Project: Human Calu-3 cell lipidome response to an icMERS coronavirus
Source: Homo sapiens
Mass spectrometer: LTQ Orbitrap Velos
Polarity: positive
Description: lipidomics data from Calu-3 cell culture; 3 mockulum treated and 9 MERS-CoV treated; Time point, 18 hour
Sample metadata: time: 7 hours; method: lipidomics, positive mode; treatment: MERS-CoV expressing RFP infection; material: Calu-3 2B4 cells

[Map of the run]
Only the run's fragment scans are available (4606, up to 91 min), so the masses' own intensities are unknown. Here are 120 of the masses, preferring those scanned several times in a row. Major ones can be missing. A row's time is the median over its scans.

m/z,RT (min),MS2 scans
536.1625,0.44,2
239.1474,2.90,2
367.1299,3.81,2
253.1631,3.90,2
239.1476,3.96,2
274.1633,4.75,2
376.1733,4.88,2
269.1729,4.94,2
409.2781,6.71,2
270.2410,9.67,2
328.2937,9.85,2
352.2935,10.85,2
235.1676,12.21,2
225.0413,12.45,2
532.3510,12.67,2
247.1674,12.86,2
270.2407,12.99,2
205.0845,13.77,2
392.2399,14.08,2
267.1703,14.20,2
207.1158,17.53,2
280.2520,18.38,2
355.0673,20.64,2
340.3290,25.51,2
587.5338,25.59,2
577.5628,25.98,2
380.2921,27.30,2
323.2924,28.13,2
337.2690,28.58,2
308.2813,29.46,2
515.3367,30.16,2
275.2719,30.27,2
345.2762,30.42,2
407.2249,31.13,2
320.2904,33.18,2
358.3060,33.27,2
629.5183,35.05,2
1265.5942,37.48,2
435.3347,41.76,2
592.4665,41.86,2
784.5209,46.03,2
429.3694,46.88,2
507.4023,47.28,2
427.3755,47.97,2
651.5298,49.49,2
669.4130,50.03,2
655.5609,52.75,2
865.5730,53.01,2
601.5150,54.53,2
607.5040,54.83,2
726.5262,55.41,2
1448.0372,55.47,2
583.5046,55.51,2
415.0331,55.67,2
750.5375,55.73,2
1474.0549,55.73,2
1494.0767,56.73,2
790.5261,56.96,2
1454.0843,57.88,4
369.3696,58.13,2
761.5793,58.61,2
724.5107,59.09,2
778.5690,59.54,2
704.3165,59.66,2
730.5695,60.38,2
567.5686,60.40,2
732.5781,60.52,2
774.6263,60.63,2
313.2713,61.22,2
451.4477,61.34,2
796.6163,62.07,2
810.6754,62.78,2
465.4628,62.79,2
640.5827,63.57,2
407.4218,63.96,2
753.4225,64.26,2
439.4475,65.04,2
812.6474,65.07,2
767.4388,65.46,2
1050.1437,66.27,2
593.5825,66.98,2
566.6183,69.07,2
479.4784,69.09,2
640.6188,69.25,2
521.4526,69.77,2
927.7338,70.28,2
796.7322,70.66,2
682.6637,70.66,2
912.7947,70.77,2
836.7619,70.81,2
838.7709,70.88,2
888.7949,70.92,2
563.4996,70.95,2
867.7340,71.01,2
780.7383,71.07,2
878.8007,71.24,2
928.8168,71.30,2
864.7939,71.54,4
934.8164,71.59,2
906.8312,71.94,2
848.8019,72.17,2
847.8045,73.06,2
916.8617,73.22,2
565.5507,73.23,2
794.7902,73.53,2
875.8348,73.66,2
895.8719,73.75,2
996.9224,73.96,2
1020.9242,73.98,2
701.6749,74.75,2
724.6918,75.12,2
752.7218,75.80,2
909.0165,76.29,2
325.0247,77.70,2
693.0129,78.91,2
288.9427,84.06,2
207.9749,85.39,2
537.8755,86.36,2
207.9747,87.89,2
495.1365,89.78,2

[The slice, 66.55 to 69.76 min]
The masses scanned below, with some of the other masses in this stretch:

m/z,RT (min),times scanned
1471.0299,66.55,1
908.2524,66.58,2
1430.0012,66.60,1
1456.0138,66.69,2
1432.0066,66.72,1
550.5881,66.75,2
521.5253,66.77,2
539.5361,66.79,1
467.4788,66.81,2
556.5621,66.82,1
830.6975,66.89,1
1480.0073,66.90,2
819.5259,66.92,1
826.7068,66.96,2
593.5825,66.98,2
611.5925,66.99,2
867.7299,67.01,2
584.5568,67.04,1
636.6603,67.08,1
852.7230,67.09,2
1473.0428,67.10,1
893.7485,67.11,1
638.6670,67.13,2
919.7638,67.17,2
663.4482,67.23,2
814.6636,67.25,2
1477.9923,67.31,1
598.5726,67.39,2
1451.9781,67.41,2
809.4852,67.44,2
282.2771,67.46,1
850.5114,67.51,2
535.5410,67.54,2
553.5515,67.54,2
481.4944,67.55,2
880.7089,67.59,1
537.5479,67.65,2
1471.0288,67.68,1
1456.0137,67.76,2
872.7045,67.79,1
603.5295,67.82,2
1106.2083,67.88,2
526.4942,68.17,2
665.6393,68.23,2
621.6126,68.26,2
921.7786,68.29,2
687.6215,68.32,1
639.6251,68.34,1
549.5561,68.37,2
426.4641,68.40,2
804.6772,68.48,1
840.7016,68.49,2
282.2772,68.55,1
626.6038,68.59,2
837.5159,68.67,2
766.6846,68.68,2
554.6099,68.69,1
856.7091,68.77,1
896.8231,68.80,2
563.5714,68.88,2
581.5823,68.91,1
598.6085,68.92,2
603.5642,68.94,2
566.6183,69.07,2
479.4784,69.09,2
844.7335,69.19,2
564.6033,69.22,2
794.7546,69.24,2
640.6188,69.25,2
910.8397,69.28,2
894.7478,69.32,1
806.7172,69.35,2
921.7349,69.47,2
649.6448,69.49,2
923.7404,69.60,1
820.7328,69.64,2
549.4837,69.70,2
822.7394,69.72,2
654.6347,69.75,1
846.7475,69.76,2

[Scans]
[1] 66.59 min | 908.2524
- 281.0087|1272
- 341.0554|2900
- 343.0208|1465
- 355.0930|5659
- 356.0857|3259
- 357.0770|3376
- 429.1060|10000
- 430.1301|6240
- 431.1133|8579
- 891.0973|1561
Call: Reads as siloxane background ion. A better scan would help confirm this. Confidence 0.93.

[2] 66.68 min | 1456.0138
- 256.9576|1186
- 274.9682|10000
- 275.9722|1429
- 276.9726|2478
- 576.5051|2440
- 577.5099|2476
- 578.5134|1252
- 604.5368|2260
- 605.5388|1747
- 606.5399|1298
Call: Ion formula probably C81H149O17P2+. Another ion of the same compound would help confirm this.

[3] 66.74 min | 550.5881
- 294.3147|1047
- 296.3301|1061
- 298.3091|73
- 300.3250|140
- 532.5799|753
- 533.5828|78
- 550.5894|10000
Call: The ion is C37H76NO+. Confidence 0.95.

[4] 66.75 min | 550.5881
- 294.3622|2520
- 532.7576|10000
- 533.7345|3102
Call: The ion is C37H76NO+. A better scan would help confirm this.

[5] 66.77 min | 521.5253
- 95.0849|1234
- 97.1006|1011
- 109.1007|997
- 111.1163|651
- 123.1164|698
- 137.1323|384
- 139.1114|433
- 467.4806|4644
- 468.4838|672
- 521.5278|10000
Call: Reads as inorganic or metal-containing ion. A better scan would help confirm this. Confidence 0.78.

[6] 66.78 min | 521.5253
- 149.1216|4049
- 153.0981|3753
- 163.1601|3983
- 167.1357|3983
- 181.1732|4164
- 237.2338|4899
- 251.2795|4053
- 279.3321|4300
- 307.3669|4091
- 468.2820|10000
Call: Reads as inorganic or metal-containing ion. A better scan would help confirm this. Confidence 0.78.

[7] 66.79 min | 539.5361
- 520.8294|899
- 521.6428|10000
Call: The ion is C35H71O3+. A better scan would help confirm this.

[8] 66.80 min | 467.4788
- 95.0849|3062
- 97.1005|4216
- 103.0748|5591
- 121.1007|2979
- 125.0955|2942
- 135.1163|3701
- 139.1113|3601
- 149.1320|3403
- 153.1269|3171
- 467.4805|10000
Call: Ion formula probably C31H63O2+. Confidence 0.76. Likely class: Fatty Acyls.

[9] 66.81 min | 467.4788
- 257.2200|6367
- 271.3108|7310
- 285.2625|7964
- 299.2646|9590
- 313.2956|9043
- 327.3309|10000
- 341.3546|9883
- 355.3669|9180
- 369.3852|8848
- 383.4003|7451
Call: Ion formula probably C31H63O2+. A better scan would help confirm this. Some main peaks are unassigned, so the spectrum may be mixed.

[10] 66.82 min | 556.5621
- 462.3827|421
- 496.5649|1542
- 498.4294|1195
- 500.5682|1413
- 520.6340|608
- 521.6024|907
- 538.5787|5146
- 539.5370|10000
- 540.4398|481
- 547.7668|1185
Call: Ion formula probably C35H74NO3+.

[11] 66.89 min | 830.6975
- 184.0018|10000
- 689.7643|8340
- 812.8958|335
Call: Ion formula probably C48H97NO7P+. A better scan would help confirm this.

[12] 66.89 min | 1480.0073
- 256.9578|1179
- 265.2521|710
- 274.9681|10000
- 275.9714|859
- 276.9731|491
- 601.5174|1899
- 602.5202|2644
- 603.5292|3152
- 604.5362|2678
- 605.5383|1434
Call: Ion formula probably C81H148NaO17P2+. The selected precursor is its M+2 isotope peak.

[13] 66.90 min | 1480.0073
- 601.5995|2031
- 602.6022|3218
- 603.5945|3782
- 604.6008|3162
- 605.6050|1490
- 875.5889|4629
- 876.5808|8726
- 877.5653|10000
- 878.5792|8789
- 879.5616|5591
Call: Ion formula probably C81H148NaO17P2+. The selected precursor is its M+2 isotope peak.

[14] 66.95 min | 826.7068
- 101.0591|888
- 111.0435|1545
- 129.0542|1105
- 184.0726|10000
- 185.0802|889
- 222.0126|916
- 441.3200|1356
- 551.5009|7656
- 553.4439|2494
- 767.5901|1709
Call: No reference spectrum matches. No confident formula. By mass alone: 129.0542 C6H9O3+, 111.0435 C6H7O2+, 101.0591 C5H9O2+.

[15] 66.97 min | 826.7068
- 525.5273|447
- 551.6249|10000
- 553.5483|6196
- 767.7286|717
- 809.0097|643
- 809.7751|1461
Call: The ion is C49H96NO8+. A better scan would help confirm this.

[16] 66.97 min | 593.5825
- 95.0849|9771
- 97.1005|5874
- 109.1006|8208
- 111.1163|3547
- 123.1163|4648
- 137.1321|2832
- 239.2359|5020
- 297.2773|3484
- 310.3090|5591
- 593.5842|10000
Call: Ion formula probably C39H77O3+. A better scan would help confirm this. Confidence 0.69.

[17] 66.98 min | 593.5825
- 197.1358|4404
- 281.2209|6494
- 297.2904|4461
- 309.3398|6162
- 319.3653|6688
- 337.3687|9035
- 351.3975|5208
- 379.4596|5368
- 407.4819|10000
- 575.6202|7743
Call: Ion formula probably C39H77O3+. A better scan would help confirm this.

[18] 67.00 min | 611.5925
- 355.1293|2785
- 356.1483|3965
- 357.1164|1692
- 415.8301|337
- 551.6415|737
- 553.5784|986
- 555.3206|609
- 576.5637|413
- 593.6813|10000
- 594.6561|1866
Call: Ion formula probably C39H79O4+. A better scan would help confirm this.

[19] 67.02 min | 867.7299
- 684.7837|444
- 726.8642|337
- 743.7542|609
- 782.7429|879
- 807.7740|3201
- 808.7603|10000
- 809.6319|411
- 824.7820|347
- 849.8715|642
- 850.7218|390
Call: Ion formula probably C51H99N2O8+. Another ion of the same compound would help confirm this. Some main peaks are unassigned, so the spectrum may be mixed.

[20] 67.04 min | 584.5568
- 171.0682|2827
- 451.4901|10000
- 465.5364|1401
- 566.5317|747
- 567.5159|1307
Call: Ion formula probably C36H74NO4+. A better scan would help confirm this.

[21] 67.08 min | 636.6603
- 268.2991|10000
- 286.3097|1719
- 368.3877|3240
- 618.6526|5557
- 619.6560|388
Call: [M+H]+ of C42H85NO2; a weak lead is N-[(2S,3R)-3-hydroxyoctadecan-2-yl]tetracosanamide, CCCCCCCCCCCCCCCCCCCCCCCC(=O)NC(C)C(O)CCCCCCCCCCCCCCC or something close to it. Confidence 0.53.

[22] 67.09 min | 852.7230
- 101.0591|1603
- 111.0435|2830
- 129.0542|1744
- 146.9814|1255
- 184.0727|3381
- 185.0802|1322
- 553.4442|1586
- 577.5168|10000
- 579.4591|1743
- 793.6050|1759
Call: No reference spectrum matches. No confident formula. By mass alone: 129.0542 C6H9O3+, 111.0435 C6H7O2+, 101.0591 C5H9O2+.

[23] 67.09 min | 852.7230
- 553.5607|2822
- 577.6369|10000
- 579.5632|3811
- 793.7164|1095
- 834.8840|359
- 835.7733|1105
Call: The ion is C51H98NO8+. A better scan would help confirm this.

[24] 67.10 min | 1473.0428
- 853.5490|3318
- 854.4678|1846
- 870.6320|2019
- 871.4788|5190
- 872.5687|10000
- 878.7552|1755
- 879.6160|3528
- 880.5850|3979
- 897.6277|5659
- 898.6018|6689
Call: Ion formula probably C81H152NO17P2+. Some main peaks are unassigned, so the spectrum may be mixed.

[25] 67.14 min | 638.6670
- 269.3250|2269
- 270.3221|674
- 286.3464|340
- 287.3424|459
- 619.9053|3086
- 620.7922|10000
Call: The ion is C42H86NO2+. The selected precursor is its M+2 isotope peak.

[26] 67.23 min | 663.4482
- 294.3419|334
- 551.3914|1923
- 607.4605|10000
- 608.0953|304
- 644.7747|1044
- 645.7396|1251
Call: Likely Tris(2,4-di-tert-butylphenyl)phosphate, CC(C)(C)c1ccc(OP(=O)(Oc2ccc(C(C)(C)C)cc2C(C)(C)C)Oc2ccc(C(C)(C)C)cc2C(C)(C)C)c(C(C)(C)C)c1 (C42H63O4P, [M+H]+). A better scan would help confirm this. Confidence 0.74.
Possible structures for C42H63O4P [M+H]+ (probability): Tris(2,4-di-tert-butylphenyl)phosphate, CC(C)(C)c1ccc(OP(=O)(Oc2ccc(C(C)(C)C)cc2C(C)(C)C)Oc2ccc(C(C)(C)C)cc2C(C)(C)C)c(C(C)(C)C)c1 (74%); tris(3,5-ditert-butylphenyl) phosphate, CC(C)(C)c1cc(OP(=O)(Oc2cc(C(C)(C)C)cc(C(C)(C)C)c2)Oc2cc(C(C)(C)C)cc(C(C)(C)C)c2)cc(C(C)(C)C)c1 (4%); none of these (22%)

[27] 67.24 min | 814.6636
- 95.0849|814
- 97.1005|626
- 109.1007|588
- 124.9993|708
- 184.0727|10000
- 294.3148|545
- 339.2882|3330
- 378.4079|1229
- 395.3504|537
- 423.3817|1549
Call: The ion is C47H93NO7P+. Confidence 0.97. Likely class: Glycerophospholipids.

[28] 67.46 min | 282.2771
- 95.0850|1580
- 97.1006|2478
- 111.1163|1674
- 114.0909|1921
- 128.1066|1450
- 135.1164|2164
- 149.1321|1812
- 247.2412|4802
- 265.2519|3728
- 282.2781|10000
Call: FA 18:1 amide, C18H35NO, [M+H]+ (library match). The chain is known only by its carbons and double bonds. Class: fatty acid amide.

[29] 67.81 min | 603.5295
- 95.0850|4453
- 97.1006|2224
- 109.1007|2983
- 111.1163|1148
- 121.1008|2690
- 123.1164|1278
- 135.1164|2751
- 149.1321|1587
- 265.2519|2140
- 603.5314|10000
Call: The ion is C39H71O4+. Confidence 1.00. Likely class: Glycerolipids.

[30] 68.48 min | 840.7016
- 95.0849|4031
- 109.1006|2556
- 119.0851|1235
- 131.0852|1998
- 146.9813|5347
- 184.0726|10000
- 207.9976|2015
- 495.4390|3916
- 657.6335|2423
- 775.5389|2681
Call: Level 3: TG 50:6 | C53H90O6 | [M+NH4]+. Only the total of carbons and double bonds is known.

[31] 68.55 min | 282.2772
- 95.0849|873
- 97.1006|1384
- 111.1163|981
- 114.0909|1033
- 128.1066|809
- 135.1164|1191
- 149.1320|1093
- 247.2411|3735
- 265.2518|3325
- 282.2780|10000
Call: C18H35NO, seen as [M+H]+: FA 18:1 amide. (fatty acid amide)

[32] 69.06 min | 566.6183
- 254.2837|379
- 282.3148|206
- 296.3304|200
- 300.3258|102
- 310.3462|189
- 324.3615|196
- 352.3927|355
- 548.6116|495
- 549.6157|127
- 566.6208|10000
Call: Ion C38H80NO+, likely [M+H]+ of C38H79NO; structure open. Confidence 0.95.

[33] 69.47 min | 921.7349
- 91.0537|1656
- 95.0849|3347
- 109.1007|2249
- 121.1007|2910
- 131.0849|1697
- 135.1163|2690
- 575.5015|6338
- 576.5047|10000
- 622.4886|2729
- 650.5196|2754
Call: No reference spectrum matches. No confident formula. By mass alone: 135.1163 C10H15+, 131.0849 C10H11+, 121.1007 C9H13+, 109.1007 C8H13+, 95.0849 C7H11+.

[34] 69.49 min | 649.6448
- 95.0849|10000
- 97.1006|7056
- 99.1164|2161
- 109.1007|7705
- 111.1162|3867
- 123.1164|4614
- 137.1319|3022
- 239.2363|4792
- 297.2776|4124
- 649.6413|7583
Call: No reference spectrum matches. Tentative formulas, best first: C43H85O3+, score 0.89. Top candidate: [M+H]+ of C43H84O3. By mass alone: 123.1164 C9H15+, 111.1162 C8H15+, 109.1007 C8H13+, 97.1006 C7H13+, 95.0849 C7H11+.

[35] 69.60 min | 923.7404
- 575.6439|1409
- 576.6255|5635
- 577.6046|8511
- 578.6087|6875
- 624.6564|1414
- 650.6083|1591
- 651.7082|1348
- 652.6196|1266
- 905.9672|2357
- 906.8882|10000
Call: Ion formula probably C57H104KO6+.

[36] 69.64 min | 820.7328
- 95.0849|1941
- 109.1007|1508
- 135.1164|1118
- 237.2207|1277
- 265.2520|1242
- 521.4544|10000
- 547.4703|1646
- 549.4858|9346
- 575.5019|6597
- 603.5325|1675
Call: [M+NH4]+ of TG 48:2, C51H94O6 (rule-based lipid annotation). Sum composition; the individual chains are not resolved.

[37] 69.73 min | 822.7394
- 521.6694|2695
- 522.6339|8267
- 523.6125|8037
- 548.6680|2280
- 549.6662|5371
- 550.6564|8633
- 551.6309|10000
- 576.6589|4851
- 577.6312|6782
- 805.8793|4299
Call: Ion formula probably C51H98NO6+. The selected precursor is its M+2 isotope peak.

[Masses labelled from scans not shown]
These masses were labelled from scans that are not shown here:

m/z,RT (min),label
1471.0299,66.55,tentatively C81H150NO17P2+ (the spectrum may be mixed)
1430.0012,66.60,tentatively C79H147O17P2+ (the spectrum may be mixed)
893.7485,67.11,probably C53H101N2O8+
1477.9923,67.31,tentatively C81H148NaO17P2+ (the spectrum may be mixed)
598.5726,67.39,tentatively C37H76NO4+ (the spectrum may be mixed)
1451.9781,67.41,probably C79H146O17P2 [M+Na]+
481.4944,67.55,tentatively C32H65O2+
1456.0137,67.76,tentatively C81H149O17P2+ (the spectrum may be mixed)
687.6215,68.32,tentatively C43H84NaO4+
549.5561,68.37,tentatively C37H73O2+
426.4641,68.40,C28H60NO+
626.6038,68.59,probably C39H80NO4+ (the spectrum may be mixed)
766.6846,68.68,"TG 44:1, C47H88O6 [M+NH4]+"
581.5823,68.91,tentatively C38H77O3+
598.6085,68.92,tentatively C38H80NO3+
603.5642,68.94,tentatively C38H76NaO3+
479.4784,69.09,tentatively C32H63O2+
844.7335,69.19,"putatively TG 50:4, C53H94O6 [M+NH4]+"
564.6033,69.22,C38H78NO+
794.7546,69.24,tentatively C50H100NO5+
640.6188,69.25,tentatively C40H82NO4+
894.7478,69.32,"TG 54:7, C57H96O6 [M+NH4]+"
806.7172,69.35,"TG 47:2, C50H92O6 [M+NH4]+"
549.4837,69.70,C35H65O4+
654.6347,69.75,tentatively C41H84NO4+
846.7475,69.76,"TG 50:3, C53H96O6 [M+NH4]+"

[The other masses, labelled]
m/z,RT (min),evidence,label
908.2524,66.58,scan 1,probably a siloxane background ion
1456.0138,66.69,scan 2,tentatively C81H149O17P2+
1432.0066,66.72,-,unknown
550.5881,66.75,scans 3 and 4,C37H76NO+
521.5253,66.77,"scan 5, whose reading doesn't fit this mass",unknown
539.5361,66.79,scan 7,probably C35H71O3+
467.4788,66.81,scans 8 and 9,tentatively C31H63O2+
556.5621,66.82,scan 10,tentatively C35H74NO3+
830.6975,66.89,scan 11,tentatively C48H97NO7P+
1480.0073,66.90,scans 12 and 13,perhaps an isotope peak of C81H148NaO17P2+
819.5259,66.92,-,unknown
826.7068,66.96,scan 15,probably C49H96NO8+
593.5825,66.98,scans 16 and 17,tentatively C39H77O3+
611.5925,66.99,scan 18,tentatively C39H79O4+
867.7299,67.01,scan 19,tentatively C51H99N2O8+ (the spectrum may be mixed)
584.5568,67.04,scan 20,tentatively C36H74NO4+
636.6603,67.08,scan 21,"tentatively N-[(2S,3R)-3-hydroxyoctadecan-2-yl]tetracosanamide or an isomer, C42H85NO2 [M+H]+"
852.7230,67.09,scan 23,probably C51H98NO8+
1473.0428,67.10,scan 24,tentatively C81H152NO17P2+ (the spectrum may be mixed)
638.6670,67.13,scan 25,perhaps an isotope peak of C42H86NO2+
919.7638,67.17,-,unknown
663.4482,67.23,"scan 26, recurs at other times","likely Tris(2,4-di-tert-butylphenyl)phosphate, C42H63O4P [M+H]+, usually a lab contaminant (perhaps background, or a peak's tail)"
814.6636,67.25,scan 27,C47H93NO7P+
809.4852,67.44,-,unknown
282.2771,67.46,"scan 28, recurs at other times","putatively FA 18:1 amide, C18H35NO [M+H]+, usually a lab contaminant (perhaps background, or a peak's tail)"
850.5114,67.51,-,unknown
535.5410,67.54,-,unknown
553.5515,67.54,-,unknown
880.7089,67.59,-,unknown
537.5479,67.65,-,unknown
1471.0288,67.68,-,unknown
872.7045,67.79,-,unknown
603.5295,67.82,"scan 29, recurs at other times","C39H71O4+ (perhaps background, or a peak's tail)"
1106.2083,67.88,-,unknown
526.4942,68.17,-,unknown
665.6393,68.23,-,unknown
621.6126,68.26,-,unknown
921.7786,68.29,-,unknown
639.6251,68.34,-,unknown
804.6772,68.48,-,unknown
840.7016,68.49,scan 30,"TG 50:6, C53H90O6 [M+NH4]+"
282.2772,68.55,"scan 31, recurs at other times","putatively FA 18:1 amide, C18H35NO [M+H]+, usually a lab contaminant (perhaps background, or a peak's tail)"
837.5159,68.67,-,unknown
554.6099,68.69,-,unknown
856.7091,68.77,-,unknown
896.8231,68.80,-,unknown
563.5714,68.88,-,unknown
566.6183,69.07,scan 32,probably C38H79NO [M+H]+
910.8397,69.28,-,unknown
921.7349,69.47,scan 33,unknown
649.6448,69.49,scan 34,unknown
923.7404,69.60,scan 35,tentatively C57H104KO6+
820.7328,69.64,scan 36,"TG 48:2, C51H94O6 [M+NH4]+"
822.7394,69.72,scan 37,perhaps an isotope peak of C51H98NO6+